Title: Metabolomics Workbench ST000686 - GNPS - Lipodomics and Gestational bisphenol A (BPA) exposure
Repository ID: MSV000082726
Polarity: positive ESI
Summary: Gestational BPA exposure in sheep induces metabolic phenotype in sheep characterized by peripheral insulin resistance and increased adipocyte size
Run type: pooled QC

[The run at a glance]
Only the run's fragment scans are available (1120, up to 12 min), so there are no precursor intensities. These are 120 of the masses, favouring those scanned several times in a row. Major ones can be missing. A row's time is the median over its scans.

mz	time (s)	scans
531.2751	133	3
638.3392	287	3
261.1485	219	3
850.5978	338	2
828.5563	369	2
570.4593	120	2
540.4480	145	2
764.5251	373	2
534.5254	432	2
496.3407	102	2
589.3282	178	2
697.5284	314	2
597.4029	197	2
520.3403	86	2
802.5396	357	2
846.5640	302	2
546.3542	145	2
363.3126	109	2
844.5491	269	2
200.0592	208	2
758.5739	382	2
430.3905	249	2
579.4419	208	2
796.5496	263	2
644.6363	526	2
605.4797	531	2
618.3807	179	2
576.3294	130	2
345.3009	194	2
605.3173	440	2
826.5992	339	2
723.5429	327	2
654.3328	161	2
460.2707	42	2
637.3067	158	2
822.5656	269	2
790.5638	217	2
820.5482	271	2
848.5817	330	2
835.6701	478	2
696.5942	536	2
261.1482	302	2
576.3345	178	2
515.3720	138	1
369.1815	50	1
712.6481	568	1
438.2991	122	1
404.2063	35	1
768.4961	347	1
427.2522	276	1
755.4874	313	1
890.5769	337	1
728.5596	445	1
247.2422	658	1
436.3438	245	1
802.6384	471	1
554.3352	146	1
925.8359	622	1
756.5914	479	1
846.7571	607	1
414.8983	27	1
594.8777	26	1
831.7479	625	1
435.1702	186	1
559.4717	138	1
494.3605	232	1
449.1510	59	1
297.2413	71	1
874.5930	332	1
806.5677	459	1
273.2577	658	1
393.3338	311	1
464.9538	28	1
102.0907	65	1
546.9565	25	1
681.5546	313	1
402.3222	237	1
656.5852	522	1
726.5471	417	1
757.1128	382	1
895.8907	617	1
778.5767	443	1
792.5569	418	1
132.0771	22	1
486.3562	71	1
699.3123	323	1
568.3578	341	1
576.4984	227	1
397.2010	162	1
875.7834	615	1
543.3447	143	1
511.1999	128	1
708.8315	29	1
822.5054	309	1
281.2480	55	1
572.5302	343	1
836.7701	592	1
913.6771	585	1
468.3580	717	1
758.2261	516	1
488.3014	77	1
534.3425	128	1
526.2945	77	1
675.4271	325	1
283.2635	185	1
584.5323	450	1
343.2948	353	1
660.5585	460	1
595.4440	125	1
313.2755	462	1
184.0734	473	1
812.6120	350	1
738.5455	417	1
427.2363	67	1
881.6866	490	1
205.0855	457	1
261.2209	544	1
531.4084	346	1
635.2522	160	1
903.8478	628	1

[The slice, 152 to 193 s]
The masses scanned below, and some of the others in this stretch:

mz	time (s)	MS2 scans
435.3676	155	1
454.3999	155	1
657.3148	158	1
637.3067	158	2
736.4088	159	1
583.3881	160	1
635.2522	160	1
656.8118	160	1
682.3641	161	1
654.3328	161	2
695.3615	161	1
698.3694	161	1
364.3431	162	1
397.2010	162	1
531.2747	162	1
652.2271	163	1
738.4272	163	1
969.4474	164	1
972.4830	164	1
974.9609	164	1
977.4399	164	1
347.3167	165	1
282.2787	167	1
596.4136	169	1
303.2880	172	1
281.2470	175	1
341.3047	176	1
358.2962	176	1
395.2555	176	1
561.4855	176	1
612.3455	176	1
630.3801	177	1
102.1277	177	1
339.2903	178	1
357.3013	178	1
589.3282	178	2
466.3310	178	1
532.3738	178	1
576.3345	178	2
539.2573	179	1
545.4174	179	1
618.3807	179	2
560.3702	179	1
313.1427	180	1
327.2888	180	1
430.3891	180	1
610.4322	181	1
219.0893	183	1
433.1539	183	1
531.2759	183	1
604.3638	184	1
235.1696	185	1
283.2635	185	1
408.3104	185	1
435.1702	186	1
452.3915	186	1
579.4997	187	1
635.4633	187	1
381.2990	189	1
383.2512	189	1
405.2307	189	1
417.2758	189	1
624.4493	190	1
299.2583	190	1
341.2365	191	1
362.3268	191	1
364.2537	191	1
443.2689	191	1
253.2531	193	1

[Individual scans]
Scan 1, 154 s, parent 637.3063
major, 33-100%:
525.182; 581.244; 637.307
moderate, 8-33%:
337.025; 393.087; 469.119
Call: Tentative composition C33H51O8P2+. Another ion of the same compound would help confirm this.
Annotated peaks: 637.307 = precursor; 581.244 = C29H43O8P2+ loss of C4H8; 525.182 = C25H35O8P2+ loss of C8H16; 469.119 = C21H27O8P2+ loss of C12H24; 393.087 = C15H23O8P2+

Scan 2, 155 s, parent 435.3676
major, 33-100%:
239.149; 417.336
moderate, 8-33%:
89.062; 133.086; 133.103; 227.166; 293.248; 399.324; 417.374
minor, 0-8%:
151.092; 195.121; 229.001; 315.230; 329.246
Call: Tentative composition C24H51O6+.

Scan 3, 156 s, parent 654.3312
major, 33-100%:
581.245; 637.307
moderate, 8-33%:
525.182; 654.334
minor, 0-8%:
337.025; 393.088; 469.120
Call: [M+NH4]+ of C33H50O8P2; best candidate, uncertain: CC(C)(C)c1ccc(OP2(=O)OCC3(CO2)COP(=O)(Oc2ccc(C(C)(C)C)cc2C(C)(C)C)OC3)c(C(C)(C)C)c1.
Candidates for C33H50O8P2 [M+NH4]+, with the chance of each: CC(C)(C)c1ccc(OP2(=O)OCC3(CO2)COP(=O)(Oc2ccc(C(C)(C)C)cc2C(C)(C)C)OC3)c(C(C)(C)C)c1 0.63; other 0.37
Annotated peaks: 654.334 = precursor; 637.307 = C33H51O8P2+ loss of NH3; 581.245 = C29H43O8P2+ loss of C4H11N; 525.182 = C25H35O8P2+ loss of C8H19N

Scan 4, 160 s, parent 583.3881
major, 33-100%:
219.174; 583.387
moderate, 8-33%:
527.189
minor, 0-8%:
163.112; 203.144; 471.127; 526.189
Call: Formula candidates: C38H51N2O3+, score 0.16. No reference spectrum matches.

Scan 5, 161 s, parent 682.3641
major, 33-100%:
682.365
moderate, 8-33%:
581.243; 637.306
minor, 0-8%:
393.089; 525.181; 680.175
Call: Neutral losses: C2H7N to 637.306. Formula candidates: C31H56NO15+, score 0.11. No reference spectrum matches.

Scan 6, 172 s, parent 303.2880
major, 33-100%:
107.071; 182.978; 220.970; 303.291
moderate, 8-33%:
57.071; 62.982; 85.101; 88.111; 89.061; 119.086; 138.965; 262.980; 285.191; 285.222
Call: Fragments with one fitting formula: 107.071 C4H11O3+, 88.111 C5H14N+, 85.101 C6H13+. No formula scored well. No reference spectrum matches.

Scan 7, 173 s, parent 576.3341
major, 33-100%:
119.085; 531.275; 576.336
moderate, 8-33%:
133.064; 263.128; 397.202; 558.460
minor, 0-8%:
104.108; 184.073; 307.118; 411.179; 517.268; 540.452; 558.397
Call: Neutral losses: C2H7N to 531.275. Fragments with one fitting formula: 119.085 C9H11+. Formula candidates: C35H46NO6+, score 0.35. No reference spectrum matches.

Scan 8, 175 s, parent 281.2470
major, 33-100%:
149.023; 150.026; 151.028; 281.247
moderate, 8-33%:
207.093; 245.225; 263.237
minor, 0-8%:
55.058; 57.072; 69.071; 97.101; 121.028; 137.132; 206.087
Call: Neutral losses: 2 H2O to 245.225. Fragments with one fitting formula: 137.132 C10H17+, 97.101 C7H13+. No formula scored well. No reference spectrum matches.

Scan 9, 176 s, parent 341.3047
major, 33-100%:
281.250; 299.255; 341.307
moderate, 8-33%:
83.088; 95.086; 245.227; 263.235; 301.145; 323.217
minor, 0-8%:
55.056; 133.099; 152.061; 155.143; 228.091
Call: Tentative composition C21H41O3+. The call may need more than this one scan.

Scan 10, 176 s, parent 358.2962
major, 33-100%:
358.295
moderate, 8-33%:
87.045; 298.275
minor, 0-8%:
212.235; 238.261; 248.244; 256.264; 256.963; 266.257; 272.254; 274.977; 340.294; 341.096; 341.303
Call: Tentative composition C20H40NO4+. The call may need more than this one scan.

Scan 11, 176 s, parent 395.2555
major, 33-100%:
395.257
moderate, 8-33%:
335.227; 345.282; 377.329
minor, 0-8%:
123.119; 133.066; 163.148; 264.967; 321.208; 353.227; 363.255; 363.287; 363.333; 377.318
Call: Fragments with one fitting formula: 163.148 C12H19+. No formula scored well. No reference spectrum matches.

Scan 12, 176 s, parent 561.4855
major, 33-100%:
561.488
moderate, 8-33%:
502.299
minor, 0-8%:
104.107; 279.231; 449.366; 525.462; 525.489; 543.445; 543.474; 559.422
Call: Neutral losses: H2O to 543.474, 2 H2O to 525.462. Fragments with one fitting formula: 104.107 C5H14NO+. No formula scored well. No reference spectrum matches.

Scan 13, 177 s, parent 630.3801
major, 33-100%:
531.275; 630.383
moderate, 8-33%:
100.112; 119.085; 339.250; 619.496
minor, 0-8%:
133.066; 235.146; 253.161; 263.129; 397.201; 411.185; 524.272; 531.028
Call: Fragments with one fitting formula: 119.085 C9H11+, 100.112 C6H14N+. No formula scored well. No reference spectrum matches.

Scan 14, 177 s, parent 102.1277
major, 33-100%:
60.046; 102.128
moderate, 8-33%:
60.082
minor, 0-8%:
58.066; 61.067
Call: Tentative composition C6H16N+.

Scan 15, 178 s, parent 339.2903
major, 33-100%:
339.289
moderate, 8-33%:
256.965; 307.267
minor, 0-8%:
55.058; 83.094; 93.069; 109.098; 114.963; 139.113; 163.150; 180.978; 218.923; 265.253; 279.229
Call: Tentative composition C21H39O3+.

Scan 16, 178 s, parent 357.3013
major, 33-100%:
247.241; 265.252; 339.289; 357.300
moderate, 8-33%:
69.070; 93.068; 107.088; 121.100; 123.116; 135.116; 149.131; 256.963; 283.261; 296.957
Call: [M+H]+ of MG 18:1, C21H40O4; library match, given at the level the spectrum supports.
Annotated peaks: 357.300 = precursor; 339.289 = C21H39O3+ loss of H2O; 283.261 = C18H35O2+ loss of C3H6O2; 265.252 = C18H33O+ loss of C3H8O3; 247.241 = C18H31+; 149.131 = C11H17+; 135.116 = C10H15+; 123.116 = C9H15+; 121.100 = C9H13+; 69.070 = C5H9+

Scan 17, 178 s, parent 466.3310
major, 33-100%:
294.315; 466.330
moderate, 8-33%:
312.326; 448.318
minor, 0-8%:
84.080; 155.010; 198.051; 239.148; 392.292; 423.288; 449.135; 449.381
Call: C23H49NO6P+; most likely C23H48NO6P as [M+H]+. No structure assigned.
Annotated peaks: 466.330 = precursor; 448.318 = C23H47NO5P+ loss of H2O; 392.292 = C20H43NO4P+ loss of C3H6O2; 312.326 = C20H42NO+ loss of C3H7O5P; 294.315 = C20H40N+ loss of C3H9O6P

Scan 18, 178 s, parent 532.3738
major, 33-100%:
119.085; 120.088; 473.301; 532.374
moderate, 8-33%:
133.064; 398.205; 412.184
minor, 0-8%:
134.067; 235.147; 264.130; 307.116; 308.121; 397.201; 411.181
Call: C26H56NNaO6P+; most likely C26H56NO6P as [M+Na]+. No structure assigned. Another ion of the same compound would help confirm this.
Annotated peaks: 532.374 = precursor; 473.301 = C23H47NaO6P+ loss of C3H9N; 308.121 = C10H24NNaO6P+; 133.064 = C9H9O+; 119.085 = C9H11+

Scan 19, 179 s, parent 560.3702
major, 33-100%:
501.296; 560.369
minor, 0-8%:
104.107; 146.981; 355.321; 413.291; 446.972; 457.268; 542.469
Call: C27H56NNaO7P+; most likely C27H56NO7P as [M+Na]+. No structure assigned.
Annotated peaks: 560.369 = precursor; 501.296 = C24H47NaO7P+ loss of C3H9N; 355.321 = C22H43O3+; 146.981 = C2H5NaO4P+; 104.107 = C5H14NO+

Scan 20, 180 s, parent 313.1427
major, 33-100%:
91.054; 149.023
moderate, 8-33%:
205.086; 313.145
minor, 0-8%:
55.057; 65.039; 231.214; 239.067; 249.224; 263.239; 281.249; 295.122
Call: [M+H]+ of C19H20O4; probably Benzyl butyl phthalate, CCCCOC(=O)c1ccccc1C(=O)OCc1ccccc1 or a near isomer.
Candidates for C19H20O4 [M+H]+, with the chance of each: Benzyl butyl phthalate, CCCCOC(=O)c1ccccc1C(=O)OCc1ccccc1 0.48; other 0.52
Annotated peaks: 313.145 = precursor; 205.086 = C12H13O3+ loss of C7H8O; 149.023 = C8H5O3+ loss of C11H16O; 91.054 = C7H7+; 65.039 = C5H5+

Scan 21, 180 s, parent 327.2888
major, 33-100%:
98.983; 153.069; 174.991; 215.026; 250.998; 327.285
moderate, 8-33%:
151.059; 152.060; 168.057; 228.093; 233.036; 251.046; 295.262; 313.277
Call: Neutral losses: CH4O to 295.262. No formula scored well. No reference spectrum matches.

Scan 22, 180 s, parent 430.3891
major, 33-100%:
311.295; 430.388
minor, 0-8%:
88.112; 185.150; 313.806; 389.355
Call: Tentative composition C25H52NO4+.
Annotated peaks: 430.388 = precursor; 311.295 = C20H39O2+ loss of C5H13NO2

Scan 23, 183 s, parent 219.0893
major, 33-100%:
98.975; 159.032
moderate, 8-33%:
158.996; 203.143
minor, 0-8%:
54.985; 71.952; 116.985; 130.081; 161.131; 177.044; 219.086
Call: Likely metal adduct ion.

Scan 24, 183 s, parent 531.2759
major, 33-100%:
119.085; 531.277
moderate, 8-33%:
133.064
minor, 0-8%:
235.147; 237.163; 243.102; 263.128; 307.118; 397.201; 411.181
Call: Tentative composition C33H39O6+. Another ion of the same compound would help confirm this.
Annotated peaks: 531.277 = precursor; 411.181 = C24H27O6+ loss of C9H12; 397.201 = C24H29O5+ loss of C9H10O; 307.118 = C16H19O6+; 263.128 = C15H19O4+; 133.064 = C9H9O+; 119.085 = C9H11+

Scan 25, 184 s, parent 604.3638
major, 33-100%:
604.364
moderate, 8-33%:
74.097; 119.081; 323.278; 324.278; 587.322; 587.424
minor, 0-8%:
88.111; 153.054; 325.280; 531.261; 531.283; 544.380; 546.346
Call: Fragments with one fitting formula: 119.081 C4H11N2O2+, 88.111 C5H14N+, 74.097 C4H12N+. No formula scored well. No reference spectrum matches.

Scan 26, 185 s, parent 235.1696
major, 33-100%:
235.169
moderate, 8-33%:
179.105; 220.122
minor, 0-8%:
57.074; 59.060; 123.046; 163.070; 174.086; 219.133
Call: Ion formula C15H23O2+; adduct and structure open. May be an in-source fragment.

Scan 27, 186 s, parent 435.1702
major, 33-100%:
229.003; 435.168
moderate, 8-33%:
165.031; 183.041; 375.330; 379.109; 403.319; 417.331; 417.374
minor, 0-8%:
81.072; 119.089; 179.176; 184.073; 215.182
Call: No formula scored well. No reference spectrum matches.

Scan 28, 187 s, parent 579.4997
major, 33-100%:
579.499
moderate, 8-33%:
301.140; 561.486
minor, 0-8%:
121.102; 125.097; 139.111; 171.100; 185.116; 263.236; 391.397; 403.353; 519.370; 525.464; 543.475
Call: Neutral losses: H2O to 561.486, 2 H2O to 543.475, 3 H2O to 525.464. Fragments with one fitting formula: 125.097 C8H13O+. No formula scored well. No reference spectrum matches.

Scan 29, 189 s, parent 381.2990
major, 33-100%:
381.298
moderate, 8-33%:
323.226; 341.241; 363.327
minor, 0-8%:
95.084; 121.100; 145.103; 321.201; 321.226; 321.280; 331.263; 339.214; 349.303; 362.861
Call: Fragments with one fitting formula: 121.100 C9H13+. No formula scored well. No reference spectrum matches.

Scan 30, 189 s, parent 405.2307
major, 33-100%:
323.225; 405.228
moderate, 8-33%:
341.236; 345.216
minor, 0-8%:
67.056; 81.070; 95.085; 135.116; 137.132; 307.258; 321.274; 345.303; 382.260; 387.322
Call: Fragments with one fitting formula: 137.132 C10H17+, 95.085 C7H11+. No formula scored well. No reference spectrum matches.

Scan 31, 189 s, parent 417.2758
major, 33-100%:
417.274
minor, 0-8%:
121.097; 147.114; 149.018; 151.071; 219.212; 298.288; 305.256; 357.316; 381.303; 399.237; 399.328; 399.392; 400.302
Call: Fragments with one fitting formula: 121.097 C4H13N2O2+. No formula scored well. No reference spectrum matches.

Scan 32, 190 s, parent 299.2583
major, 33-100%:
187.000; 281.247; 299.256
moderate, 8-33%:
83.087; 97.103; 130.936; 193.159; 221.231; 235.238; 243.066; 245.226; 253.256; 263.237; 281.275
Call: Neutral losses: H2O to 281.247, 2 H2O to 263.237, 3 H2O to 245.226. No formula scored well. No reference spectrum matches.

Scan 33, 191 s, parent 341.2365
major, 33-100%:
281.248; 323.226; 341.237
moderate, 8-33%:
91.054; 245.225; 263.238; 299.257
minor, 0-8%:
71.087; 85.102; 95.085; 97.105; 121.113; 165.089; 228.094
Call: Neutral losses: H2O to 323.226. Fragments with one fitting formula: 95.085 C7H11+, 91.054 C7H7+. Formula candidates: C18H34N2O2P+, score 0.13. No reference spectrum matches.

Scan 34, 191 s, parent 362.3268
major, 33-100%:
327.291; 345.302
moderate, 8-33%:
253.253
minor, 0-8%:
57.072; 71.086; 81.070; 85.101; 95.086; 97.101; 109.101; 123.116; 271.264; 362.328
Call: Likely the lipid MG 17:0 (C20H40O4, [M+NH4]+).
Annotated peaks: 362.328 = precursor; 327.291 = C20H39O3+ loss of H2O + NH3; 271.264 = C17H35O2+ loss of C3H9NO2; 253.253 = C17H33O+; 95.086 = C7H11+; 71.086 = C5H11+

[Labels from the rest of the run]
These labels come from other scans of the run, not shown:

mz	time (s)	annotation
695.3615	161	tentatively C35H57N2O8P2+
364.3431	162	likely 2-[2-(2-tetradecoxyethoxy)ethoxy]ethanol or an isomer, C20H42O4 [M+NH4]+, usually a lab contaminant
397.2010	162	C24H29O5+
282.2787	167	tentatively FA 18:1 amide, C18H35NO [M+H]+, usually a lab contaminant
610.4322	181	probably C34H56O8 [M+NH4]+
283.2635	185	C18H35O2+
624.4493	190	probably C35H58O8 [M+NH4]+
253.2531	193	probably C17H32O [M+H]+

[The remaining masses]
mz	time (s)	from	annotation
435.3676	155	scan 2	tentatively C24H51O6+
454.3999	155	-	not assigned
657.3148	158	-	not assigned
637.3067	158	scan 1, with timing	probably [M+H]+ of the molecule that gives 654.3328 (C33H50O8P2), usually a lab contaminant
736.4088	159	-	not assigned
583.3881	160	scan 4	not assigned
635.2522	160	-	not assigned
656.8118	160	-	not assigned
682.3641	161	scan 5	not assigned
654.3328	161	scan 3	tentatively CC(C)(C)c1ccc(OP2(=O)OCC3(CO2)COP(=O)(Oc2ccc(C(C)(C)C)cc2C(C)(C)C)OC3)c(C(C)(C)C)c1, C33H50O8P2 [M+NH4]+, usually a lab contaminant
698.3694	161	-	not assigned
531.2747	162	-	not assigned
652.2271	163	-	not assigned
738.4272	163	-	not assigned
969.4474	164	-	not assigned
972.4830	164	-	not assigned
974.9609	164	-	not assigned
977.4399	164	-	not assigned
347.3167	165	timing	probably [M+H]+ of the molecule that gives 364.3431 (likely 2-[2-(2-tetradecoxyethoxy)ethoxy]ethanol or an isomer), usually a lab contaminant
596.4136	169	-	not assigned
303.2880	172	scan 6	not assigned
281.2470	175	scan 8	not assigned
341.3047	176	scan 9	tentatively C21H41O3+
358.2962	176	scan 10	tentatively C20H40NO4+
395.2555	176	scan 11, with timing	probably [M+K]+ of the molecule that gives 357.3013 (putatively MG 18:1)
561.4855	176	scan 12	not assigned
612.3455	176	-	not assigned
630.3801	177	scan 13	not assigned
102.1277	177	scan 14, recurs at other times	tentatively C6H16N+ (perhaps background, or a peak's tail)
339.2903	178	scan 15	tentatively C21H39O3+
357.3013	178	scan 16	putatively MG 18:1, C21H40O4 [M+H]+
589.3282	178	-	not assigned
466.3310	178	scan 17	probably C23H48NO6P [M+H]+
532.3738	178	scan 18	probably C26H56NO6P [M+Na]+
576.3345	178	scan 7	not assigned
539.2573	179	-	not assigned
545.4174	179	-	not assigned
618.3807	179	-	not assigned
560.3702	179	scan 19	probably C27H56NO7P [M+Na]+
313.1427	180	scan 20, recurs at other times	likely Benzyl butyl phthalate or an isomer, C19H20O4 [M+H]+, usually a lab contaminant (perhaps background, or a peak's tail)
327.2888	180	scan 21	not assigned
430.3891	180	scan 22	tentatively C25H52NO4+
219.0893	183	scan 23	probably a metal adduct ion
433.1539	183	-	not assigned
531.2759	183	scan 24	tentatively C33H39O6+
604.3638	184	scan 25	not assigned
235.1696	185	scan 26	probably C15H23O2+
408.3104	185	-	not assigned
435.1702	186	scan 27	not assigned
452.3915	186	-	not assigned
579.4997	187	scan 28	not assigned
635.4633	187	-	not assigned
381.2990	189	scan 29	not assigned
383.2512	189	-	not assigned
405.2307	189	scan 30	not assigned
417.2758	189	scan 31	not assigned
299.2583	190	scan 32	not assigned
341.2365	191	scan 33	not assigned
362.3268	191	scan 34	likely MG 17:0, C20H40O4 [M+NH4]+
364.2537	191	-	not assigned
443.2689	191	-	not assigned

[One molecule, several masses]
- At 161 s, 2 masses probably come from one molecule, tentatively CC(C)(C)c1ccc(OP2(=O)OCC3(CO2)COP(=O)(Oc2ccc(C(C)(C)C)cc2C(C)(C)C)OC3)c(C(C)(C)C)c1 (C33H50O8P2), usually a lab contaminant: 654.3328 [M+NH4]+ and 637.3067 [M+H]+.
- At 162 s, 2 masses probably come from one molecule, likely 2-[2-(2-tetradecoxyethoxy)ethoxy]ethanol or an isomer (C20H42O4), usually a lab contaminant: 364.3431 [M+NH4]+ and 347.3167 [M+H]+.
- At 178 s, 2 masses probably come from one molecule, putatively MG 18:1 (C21H40O4): 357.3013 [M+H]+ and 395.2555 [M+K]+.